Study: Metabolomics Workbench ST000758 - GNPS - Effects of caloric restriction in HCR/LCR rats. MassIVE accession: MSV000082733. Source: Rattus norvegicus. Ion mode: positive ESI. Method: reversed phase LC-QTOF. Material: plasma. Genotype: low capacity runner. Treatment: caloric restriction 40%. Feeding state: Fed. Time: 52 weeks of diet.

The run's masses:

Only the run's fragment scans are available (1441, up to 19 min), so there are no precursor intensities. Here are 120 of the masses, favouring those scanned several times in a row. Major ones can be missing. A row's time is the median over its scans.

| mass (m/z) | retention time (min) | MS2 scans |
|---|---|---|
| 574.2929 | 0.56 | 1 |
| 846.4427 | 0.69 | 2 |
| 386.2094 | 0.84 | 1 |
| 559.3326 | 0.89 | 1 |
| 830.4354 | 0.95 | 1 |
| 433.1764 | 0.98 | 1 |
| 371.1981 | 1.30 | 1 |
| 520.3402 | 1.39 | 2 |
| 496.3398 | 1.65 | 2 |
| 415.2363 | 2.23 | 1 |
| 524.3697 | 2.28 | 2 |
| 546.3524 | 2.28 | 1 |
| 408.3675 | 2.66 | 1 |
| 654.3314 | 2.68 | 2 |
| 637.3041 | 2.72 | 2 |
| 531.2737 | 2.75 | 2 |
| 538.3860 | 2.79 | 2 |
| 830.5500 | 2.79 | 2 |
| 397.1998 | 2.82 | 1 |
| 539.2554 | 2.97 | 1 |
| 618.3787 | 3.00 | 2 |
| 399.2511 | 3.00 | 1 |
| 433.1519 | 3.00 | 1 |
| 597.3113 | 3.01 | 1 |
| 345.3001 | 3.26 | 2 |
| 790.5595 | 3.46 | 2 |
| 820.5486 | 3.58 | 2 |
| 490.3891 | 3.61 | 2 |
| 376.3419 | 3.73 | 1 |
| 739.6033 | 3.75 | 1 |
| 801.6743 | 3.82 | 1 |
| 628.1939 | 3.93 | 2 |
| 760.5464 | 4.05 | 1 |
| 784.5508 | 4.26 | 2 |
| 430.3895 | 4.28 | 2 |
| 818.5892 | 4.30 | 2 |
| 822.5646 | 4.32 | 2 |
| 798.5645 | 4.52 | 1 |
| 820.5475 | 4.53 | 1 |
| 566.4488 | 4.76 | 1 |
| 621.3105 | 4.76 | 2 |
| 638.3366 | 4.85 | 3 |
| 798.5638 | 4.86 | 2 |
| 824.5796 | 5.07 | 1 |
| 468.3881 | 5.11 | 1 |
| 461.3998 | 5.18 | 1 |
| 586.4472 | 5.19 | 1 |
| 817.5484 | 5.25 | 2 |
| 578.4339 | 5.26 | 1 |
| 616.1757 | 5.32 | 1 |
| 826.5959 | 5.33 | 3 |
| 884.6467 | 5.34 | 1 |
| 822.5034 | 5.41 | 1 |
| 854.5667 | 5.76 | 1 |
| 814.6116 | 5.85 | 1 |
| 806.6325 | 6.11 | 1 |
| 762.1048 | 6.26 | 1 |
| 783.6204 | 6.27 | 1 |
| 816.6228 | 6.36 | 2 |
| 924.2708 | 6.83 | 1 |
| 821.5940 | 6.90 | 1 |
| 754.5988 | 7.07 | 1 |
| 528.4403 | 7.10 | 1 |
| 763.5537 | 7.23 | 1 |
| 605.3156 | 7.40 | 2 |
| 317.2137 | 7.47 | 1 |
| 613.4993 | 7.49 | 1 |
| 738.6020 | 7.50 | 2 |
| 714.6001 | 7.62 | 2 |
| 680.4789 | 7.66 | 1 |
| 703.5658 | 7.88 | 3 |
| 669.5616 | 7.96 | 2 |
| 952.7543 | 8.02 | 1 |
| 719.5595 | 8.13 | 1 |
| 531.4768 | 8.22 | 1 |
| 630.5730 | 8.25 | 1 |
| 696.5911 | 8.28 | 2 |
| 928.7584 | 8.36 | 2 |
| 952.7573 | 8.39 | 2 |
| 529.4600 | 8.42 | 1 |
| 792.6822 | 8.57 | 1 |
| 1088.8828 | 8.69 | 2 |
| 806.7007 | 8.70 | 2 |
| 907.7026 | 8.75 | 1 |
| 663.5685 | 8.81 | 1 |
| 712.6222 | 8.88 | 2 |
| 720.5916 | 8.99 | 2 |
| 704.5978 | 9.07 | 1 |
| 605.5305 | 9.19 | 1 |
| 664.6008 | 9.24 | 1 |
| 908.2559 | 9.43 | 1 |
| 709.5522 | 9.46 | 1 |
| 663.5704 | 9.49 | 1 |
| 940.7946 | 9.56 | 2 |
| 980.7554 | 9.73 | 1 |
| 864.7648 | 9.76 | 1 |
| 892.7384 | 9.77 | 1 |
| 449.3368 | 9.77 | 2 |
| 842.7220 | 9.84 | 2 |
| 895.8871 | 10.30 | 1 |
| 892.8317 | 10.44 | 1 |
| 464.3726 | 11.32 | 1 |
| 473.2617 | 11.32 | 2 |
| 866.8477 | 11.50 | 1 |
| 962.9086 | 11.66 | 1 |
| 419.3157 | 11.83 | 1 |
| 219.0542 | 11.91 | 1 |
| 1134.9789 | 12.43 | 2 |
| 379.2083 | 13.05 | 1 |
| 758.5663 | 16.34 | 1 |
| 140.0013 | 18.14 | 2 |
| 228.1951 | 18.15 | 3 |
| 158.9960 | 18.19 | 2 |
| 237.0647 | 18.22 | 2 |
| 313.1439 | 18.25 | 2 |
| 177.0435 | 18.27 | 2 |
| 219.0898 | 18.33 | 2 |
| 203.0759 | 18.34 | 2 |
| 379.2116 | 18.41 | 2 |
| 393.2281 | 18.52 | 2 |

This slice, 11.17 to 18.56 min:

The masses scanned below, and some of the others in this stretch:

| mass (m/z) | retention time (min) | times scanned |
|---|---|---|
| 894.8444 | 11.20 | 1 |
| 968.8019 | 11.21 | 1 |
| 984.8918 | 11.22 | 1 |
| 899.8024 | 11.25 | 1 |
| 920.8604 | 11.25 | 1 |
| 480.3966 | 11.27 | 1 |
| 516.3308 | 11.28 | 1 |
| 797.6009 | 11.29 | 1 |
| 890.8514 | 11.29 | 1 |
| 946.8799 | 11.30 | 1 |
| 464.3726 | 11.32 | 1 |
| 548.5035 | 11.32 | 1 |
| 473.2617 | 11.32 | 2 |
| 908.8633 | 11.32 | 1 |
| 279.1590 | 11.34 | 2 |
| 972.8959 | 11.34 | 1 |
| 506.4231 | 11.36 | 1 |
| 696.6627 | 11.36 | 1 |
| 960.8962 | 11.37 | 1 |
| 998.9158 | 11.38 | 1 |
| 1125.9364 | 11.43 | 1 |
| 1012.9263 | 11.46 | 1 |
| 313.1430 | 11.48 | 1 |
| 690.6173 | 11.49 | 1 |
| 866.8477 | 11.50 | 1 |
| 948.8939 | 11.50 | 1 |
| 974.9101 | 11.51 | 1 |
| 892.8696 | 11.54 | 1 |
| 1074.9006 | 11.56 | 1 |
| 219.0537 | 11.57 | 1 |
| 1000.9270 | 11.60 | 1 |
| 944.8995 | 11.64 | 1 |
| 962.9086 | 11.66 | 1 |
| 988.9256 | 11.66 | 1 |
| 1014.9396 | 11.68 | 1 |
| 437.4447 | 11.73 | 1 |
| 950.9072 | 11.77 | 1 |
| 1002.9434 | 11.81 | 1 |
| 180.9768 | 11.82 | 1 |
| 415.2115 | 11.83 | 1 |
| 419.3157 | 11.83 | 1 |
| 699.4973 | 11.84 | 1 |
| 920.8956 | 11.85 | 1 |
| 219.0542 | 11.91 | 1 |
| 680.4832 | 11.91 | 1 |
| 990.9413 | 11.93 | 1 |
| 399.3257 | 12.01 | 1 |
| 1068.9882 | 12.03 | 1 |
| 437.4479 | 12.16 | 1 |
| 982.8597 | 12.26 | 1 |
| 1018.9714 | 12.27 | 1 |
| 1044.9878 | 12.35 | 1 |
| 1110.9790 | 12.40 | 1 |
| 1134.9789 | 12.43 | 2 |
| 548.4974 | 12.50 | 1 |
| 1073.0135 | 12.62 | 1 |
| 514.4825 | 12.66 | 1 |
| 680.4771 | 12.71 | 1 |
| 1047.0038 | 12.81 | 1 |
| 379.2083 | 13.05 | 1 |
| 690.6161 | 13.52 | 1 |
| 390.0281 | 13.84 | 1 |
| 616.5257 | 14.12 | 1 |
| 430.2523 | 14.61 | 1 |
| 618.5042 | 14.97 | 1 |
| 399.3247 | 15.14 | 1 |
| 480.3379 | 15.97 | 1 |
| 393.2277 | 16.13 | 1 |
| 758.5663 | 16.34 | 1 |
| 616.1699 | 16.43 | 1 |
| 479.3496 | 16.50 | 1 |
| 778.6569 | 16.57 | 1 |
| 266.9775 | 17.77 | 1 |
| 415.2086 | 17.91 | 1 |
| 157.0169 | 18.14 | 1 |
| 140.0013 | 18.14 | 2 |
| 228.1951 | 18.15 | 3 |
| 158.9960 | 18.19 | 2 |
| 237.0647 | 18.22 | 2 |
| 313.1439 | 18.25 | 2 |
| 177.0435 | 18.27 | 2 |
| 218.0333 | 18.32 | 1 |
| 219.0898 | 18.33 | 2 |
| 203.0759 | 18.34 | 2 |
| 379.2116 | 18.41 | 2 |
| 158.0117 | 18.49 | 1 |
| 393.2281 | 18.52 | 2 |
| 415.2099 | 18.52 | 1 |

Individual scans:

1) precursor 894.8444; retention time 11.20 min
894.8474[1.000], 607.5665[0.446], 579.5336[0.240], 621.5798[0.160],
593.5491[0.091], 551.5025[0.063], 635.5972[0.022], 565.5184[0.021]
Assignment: triacylglycerol; TG 53:0; C56H108O6; [M+NH4]+. Sum composition; the individual chains are not resolved.
Annotated peaks: m/z 551.5025 C35H67O4+; m/z 565.5184 C36H69O4+; m/z 579.5336 C37H71O4+; m/z 593.5491 C38H73O4+; m/z 607.5665 C39H75O4+; m/z 621.5798 C40H77O4+; m/z 635.5972 C41H79O4+; m/z 894.8474 C56H112NO6+ precursor

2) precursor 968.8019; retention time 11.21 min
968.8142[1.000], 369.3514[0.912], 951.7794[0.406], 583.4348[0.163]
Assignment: Tentative composition C64H106NO5+.
Annotated peaks: m/z 369.3514 C27H45+; m/z 583.4348 C37H59O5+; m/z 951.7794 C64H103O5+; m/z 968.8142 C64H106NO5+ precursor

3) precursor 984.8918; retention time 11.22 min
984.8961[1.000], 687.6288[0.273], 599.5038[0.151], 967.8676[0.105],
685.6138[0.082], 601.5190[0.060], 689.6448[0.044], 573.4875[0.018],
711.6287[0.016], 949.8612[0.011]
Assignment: Level 3: TG 60:4 | C63H114O6 | [M+NH4]+. Only the total of carbons and double bonds is known.
Annotated peaks: m/z 573.4875 C37H65O4+; m/z 599.5038 C39H67O4+; m/z 601.5190 C39H69O4+; m/z 685.6138 C45H81O4+; m/z 687.6288 C45H83O4+; m/z 689.6448 C45H85O4+; m/z 711.6287 C47H83O4+; m/z 949.8612 C63H113O5+; m/z 967.8676 C63H115O6+; m/z 984.8961 C63H118NO6+ precursor

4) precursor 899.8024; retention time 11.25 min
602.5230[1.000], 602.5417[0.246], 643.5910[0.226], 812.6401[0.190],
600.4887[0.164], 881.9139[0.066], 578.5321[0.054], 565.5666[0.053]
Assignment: Elutes with scan 1, and together they fit one molecule, C56H108O6, as [M+NH4]+ there and [M+Na]+ here. So this ion is probably C56H108NaO6+.
Annotated peaks: m/z 643.5910 C39H79O6+

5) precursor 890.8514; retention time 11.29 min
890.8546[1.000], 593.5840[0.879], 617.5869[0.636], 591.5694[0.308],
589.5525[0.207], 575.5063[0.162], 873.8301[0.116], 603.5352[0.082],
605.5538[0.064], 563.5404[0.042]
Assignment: The ion is C57H112NO5+. A better scan would help confirm this.

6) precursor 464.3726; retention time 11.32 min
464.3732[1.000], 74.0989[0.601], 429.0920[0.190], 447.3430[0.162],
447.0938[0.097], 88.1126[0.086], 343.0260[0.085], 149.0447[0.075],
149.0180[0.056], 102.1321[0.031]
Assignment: The ion is C28H50NO4+. A better scan would help confirm this.

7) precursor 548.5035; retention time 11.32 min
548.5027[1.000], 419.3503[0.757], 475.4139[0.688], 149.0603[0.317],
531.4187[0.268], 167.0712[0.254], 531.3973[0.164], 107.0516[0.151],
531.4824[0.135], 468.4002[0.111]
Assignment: The ion is C35H66NO3+. A better scan would help confirm this.

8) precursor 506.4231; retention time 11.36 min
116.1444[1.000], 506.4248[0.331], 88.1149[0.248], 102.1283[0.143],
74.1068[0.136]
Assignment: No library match. Formula candidates: C31H56NO4+ 0.20. Fragments with one fitting formula: 116.1444 C7H18N+, 102.1283 C6H16N+.

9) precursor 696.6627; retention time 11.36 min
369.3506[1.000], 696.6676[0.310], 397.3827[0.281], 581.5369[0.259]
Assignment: Fragments are those of a cholesteryl ester. Mass fits CE 20:1, C47H82O2, as [M+NH4]+. Double-bond position and branching are not determined.
Annotated peaks: m/z 369.3506 C27H45+; m/z 397.3827 C29H49+; m/z 696.6676 C47H86NO2+ precursor

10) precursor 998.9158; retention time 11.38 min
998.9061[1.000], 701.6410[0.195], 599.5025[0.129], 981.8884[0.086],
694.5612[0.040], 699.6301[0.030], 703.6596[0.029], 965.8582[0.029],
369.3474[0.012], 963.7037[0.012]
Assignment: triacylglycerol; TG 61:4; C64H116O6; [M+NH4]+. Only the total of carbons and double bonds is known.
Annotated peaks: m/z 599.5025 C39H67O4+; m/z 699.6301 C46H83O4+; m/z 703.6596 C46H87O4+; m/z 981.8884 C64H117O6+; m/z 998.9061 C64H120NO6+ precursor

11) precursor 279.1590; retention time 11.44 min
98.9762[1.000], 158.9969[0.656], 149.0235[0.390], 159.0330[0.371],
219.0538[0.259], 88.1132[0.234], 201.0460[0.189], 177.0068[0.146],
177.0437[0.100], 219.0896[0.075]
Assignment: Probably not a sample metabolite as such: calcium adduct ion, CaC10H27N2O4+.

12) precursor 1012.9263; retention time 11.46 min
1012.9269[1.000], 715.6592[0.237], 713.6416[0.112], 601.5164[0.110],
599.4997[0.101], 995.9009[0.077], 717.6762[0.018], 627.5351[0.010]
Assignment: [M+NH4]+ of TG 62:4, C65H118O6 (rule-based lipid annotation). Sum composition; the individual chains are not resolved.
Annotated peaks: m/z 627.5351 C41H71O4+; m/z 715.6592 C47H87O4+; m/z 717.6762 C47H89O4+; m/z 995.9009 C65H119O6+; m/z 1012.9269 C65H122NO6+ precursor

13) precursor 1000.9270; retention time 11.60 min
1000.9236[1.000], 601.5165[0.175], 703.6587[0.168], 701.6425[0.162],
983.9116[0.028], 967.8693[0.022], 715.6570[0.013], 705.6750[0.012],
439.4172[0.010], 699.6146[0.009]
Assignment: [M+NH4]+ of TG 61:3, C64H118O6 (rule-based lipid annotation). Only the total of carbons and double bonds is known.
Annotated peaks: m/z 439.4172 C28H55O3+; m/z 701.6425 C46H85O4+; m/z 703.6587 C46H87O4+; m/z 705.6750 C46H89O4+; m/z 1000.9236 C64H122NO6+ precursor

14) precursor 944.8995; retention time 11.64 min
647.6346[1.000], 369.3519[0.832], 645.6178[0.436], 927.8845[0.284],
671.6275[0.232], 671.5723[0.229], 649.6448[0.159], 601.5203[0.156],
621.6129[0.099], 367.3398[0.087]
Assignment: Tentative composition C61H118NO5+.
Annotated peaks: m/z 369.3519 C27H45+; m/z 645.6178 C43H81O3+; m/z 647.6346 C43H83O3+

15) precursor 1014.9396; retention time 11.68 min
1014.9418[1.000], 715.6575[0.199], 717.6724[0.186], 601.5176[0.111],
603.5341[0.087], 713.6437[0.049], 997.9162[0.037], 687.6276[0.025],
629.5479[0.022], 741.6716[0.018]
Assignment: Level 3: TG 62:3 | C65H120O6 | [M+NH4]+.
Annotated peaks: m/z 601.5176 C39H69O4+; m/z 603.5341 C39H71O4+; m/z 687.6276 C45H83O4+; m/z 713.6437 C47H85O4+; m/z 997.9162 C65H121O6+; m/z 1014.9418 C65H124NO6+ precursor

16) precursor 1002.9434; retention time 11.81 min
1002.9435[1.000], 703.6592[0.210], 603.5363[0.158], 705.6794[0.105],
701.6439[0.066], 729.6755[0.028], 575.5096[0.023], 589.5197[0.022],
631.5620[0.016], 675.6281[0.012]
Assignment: triacylglycerol; TG 61:2; C64H120O6; [M+NH4]+. Sum composition; the individual chains are not resolved.
Annotated peaks: m/z 589.5197 C38H69O4+; m/z 603.5363 C39H71O4+; m/z 675.6281 C44H83O4+; m/z 701.6439 C46H85O4+; m/z 703.6592 C46H87O4+; m/z 705.6794 C46H89O4+; m/z 729.6755 C48H89O4+; m/z 1002.9435 C64H124NO6+ precursor

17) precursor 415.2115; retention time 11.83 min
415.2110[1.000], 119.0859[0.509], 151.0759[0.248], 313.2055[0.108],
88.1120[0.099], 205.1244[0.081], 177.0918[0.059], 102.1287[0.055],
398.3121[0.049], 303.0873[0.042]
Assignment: Tentative composition C24H31O6+.
Possible structures (probability): Schizandrin, COc1cc2c(c(OC)c1OC)-c1c(cc(OC)c(OC)c1OC)CC(C)(O)C(C)C2 as [M+H-H2O]+ (0.23); Dimethyldibenzylidene sorbitol, Cc1ccc(C2OC3COC(c4ccc(C)c(C)c4)OC3C(C(O)CO)O2)cc1C as [M+H]+ (0.03); something else (0.74)
Annotated peaks: m/z 119.0859 C9H11+; m/z 151.0759 C9H11O2+; m/z 177.0918 C11H13O2+; m/z 303.0873 C16H15O6+; m/z 415.2110 C24H31O6+ precursor

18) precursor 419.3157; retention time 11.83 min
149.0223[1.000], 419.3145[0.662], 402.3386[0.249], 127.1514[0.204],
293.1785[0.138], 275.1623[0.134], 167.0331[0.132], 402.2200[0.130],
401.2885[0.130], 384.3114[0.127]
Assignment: The ion is C26H43O4+. A better scan would help confirm this.

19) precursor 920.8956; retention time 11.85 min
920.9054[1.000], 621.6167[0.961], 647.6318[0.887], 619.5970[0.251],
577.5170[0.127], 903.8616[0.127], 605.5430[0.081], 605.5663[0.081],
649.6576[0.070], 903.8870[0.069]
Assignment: Tentative composition C59H118NO5+.
Annotated peaks: m/z 621.6167 C41H81O3+; m/z 647.6318 C43H83O3+; m/z 920.9054 C59H118NO5+ precursor

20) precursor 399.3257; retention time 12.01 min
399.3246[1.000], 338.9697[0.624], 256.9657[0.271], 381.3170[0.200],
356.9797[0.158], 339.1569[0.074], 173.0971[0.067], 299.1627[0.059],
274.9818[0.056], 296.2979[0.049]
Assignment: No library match. No formula scored well. Precursor loses H2O to 381.3170.

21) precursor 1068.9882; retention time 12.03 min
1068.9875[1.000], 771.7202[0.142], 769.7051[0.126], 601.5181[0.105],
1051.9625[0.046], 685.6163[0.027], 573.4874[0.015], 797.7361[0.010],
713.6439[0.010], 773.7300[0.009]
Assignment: Likely formula C69H126O6 ([M+NH4]+, ion C69H130NO6+).
Annotated peaks: m/z 601.5181 C39H69O4+; m/z 685.6163 C45H81O4+; m/z 713.6439 C47H85O4+; m/z 769.7051 C51H93O4+; m/z 771.7202 C51H95O4+; m/z 797.7361 C53H97O4+; m/z 1051.9625 C69H127O6+; m/z 1068.9875 C69H130NO6+ precursor

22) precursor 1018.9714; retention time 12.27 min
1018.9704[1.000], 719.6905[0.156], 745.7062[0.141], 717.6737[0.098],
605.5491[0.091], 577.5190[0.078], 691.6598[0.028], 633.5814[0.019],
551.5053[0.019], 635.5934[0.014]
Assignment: Lipid: TG 62:1 (C65H124O6, [M+NH4]+). Sum composition; the individual chains are not resolved.
Annotated peaks: m/z 577.5190 C37H69O4+; m/z 605.5491 C39H73O4+; m/z 633.5814 C41H77O4+; m/z 691.6598 C45H87O4+; m/z 717.6737 C47H89O4+; m/z 719.6905 C47H91O4+; m/z 745.7062 C49H93O4+; m/z 1018.9704 C65H128NO6+ precursor

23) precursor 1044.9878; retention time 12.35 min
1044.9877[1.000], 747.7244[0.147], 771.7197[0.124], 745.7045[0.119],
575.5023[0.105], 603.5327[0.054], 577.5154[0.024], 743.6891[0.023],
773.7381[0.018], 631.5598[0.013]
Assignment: Likely formula C67H126O6 ([M+NH4]+, ion C67H130NO6+).
Annotated peaks: m/z 575.5023 C37H67O4+; m/z 743.6891 C49H91O4+; m/z 745.7045 C49H93O4+; m/z 747.7244 C49H95O4+; m/z 773.7381 C51H97O4+; m/z 1044.9877 C67H130NO6+ precursor

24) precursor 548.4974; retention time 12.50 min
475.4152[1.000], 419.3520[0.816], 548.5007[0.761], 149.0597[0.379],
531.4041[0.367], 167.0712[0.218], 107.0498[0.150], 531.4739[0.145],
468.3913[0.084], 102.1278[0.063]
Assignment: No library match. No formula scored well. Precursor loses NH3 to 531.4739. Fragments with one fitting formula: 107.0498 C7H7O+, 102.1278 C6H16N+.

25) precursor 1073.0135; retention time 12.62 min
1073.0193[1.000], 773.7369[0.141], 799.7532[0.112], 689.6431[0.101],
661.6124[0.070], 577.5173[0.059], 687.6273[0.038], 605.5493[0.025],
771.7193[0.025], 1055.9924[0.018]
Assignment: Tentative composition C69H134NO6+.
Annotated peaks: m/z 605.5493 C39H73O4+; m/z 661.6124 C43H81O4+; m/z 687.6273 C45H83O4+; m/z 689.6431 C45H85O4+; m/z 773.7369 C51H97O4+; m/z 799.7532 C53H99O4+; m/z 1055.9924 C69H131O6+; m/z 1073.0193 C69H134NO6+ precursor

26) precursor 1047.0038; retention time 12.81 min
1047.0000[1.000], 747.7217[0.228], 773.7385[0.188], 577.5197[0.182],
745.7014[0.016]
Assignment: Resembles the [M+NH4]+ spectrum of TG 58:1 (m/z 962.9110); the precursor differs by +C6H12. That gives C67H128O6 ([M+NH4]+). The link is tentative.
Annotated peaks: m/z 747.7217 C49H95O4+; m/z 773.7385 C51H97O4+; m/z 1047.0000 C67H132NO6+ precursor

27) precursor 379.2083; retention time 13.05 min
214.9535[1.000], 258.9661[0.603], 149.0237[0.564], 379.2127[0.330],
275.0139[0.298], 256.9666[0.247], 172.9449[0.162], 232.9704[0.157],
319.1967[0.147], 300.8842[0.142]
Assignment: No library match. No formula scored well.

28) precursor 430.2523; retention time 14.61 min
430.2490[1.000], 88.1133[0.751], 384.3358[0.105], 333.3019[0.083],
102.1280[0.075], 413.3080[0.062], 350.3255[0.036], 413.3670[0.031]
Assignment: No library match. No formula scored well. Fragments with one fitting formula: 102.1280 C6H16N+, 88.1133 C5H14N+.

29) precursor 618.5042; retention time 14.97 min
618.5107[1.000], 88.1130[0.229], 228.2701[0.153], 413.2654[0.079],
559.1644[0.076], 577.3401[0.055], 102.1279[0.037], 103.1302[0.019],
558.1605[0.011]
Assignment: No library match. No formula scored well. Fragments with one fitting formula: 102.1279 C6H16N+, 88.1130 C5H14N+.

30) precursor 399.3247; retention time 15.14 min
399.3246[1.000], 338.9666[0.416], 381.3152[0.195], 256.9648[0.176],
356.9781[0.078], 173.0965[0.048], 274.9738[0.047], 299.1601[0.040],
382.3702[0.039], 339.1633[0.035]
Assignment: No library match. No formula scored well. Precursor loses H2O to 381.3152.

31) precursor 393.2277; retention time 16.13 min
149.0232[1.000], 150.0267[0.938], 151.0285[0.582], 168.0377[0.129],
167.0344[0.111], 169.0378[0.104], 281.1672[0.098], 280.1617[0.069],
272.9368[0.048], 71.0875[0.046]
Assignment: Tentative composition C22H33O6+. This spectrum alone may not be enough to confirm it.

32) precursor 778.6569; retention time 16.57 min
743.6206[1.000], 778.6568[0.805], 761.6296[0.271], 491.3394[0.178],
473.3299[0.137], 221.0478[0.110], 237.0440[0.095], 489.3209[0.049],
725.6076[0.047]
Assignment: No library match. No formula scored well. Precursor loses NH3 to 761.6296, H2O + NH3 to 743.6206.

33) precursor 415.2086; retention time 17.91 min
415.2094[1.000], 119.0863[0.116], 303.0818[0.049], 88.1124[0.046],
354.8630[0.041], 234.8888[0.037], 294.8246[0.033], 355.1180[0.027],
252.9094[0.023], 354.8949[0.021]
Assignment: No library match. No formula scored well. Fragments with one fitting formula: 119.0863 C9H11+, 88.1124 C5H14N+.

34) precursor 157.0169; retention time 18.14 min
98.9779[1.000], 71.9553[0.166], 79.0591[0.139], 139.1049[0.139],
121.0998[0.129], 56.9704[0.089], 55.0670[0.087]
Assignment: Reads as inorganic or metal-containing ion. A better scan would help confirm this.

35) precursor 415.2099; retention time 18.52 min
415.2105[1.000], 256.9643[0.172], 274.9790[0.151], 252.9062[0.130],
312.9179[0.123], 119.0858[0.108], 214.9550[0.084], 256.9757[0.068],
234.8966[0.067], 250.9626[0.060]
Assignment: Tentative composition C22H32NaO6+. Another ion of the same compound would help confirm this.

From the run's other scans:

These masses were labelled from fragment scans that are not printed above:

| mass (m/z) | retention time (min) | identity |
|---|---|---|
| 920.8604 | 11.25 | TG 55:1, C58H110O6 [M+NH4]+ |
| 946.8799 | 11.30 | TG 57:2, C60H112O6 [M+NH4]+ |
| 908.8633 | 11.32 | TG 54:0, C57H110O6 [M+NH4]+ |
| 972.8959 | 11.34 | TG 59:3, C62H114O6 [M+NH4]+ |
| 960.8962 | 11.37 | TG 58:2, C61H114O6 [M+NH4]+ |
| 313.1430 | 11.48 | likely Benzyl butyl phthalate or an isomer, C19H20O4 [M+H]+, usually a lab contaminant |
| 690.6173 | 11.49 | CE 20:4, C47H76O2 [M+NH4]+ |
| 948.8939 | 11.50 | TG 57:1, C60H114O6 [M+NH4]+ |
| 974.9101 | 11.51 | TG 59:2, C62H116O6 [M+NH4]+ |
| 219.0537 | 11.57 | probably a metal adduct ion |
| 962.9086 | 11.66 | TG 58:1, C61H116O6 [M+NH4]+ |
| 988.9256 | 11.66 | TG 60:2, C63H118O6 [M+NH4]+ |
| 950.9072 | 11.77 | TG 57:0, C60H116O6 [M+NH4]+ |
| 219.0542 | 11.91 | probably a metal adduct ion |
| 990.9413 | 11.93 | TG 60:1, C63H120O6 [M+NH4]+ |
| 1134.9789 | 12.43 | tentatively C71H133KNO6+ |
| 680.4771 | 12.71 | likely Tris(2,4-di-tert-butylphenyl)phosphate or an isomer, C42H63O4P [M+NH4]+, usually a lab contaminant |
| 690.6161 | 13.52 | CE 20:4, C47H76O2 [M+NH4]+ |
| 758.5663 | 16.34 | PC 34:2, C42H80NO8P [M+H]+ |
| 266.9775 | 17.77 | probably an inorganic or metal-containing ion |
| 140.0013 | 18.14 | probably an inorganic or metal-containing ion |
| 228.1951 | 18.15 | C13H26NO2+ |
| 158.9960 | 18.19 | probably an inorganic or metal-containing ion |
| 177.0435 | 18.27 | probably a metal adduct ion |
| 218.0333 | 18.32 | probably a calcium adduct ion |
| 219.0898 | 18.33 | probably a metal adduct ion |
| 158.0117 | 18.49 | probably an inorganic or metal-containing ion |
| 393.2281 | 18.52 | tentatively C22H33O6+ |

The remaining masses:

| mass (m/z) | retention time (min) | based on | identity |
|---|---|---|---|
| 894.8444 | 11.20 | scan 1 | TG 53:0, C56H108O6 [M+NH4]+ |
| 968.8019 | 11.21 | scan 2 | tentatively C64H106NO5+ |
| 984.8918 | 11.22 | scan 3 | TG 60:4, C63H114O6 [M+NH4]+ |
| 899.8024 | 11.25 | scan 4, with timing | probably [M+Na]+ of the molecule that gives 894.8444 (TG 53:0) |
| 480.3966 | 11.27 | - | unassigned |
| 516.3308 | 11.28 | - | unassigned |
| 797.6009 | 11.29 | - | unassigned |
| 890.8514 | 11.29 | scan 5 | probably C57H112NO5+ |
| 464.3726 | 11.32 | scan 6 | probably C28H50NO4+ |
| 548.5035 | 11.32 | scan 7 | probably C35H66NO3+ |
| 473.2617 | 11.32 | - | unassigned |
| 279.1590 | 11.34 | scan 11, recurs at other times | probably a calcium adduct ion (perhaps background, or a peak's tail) |
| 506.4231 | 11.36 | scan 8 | unassigned |
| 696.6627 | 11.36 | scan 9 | CE 20:1, C47H82O2 [M+NH4]+ |
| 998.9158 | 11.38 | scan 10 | TG 61:4, C64H116O6 [M+NH4]+ |
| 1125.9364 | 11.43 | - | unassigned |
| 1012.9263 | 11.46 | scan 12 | TG 62:4, C65H118O6 [M+NH4]+ |
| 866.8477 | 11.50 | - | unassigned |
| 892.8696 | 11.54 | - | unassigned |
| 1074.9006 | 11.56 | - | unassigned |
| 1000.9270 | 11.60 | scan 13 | TG 61:3, C64H118O6 [M+NH4]+ |
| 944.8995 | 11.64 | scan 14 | tentatively C61H118NO5+ |
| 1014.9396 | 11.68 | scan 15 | TG 62:3, C65H120O6 [M+NH4]+ |
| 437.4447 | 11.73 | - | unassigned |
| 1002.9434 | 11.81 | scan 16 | TG 61:2, C64H120O6 [M+NH4]+ |
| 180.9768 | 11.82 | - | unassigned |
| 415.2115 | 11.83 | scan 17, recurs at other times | tentatively C24H31O6+ (perhaps background, or a peak's tail) |
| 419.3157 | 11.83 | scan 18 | probably C26H43O4+ |
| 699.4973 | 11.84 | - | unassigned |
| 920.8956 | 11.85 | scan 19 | tentatively C59H118NO5+ |
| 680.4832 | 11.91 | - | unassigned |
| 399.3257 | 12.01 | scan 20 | unassigned |
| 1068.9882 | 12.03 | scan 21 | probably C69H126O6 [M+NH4]+ |
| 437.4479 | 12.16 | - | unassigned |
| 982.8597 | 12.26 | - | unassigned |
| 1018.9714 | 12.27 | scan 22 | TG 62:1, C65H124O6 [M+NH4]+ |
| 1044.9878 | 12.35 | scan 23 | probably C67H126O6 [M+NH4]+ |
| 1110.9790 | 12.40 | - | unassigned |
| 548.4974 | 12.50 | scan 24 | unassigned |
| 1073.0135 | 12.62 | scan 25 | tentatively C69H134NO6+ |
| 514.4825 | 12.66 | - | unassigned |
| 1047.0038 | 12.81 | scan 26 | probably C67H128O6 [M+NH4]+ |
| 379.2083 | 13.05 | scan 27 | unassigned |
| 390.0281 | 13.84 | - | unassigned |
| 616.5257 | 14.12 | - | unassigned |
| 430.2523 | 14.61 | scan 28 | unassigned |
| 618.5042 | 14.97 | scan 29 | unassigned |
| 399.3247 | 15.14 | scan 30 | unassigned |
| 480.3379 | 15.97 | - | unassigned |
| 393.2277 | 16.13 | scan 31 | tentatively C22H33O6+ |
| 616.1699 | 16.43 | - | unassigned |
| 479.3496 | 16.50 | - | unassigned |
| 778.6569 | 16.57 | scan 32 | unassigned |
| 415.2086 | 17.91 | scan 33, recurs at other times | unassigned (perhaps background, or a peak's tail) |
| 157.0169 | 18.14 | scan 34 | probably an inorganic or metal-containing ion |
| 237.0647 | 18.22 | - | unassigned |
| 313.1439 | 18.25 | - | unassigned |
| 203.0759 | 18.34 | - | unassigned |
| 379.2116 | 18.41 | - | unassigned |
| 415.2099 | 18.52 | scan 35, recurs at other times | tentatively C22H32NaO6+ (perhaps background, or a peak's tail) |

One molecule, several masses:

- At 11.20 min, 2 masses probably come from one molecule, TG 53:0 (C56H108O6): 894.8444 [M+NH4]+ and 899.8024 [M+Na]+.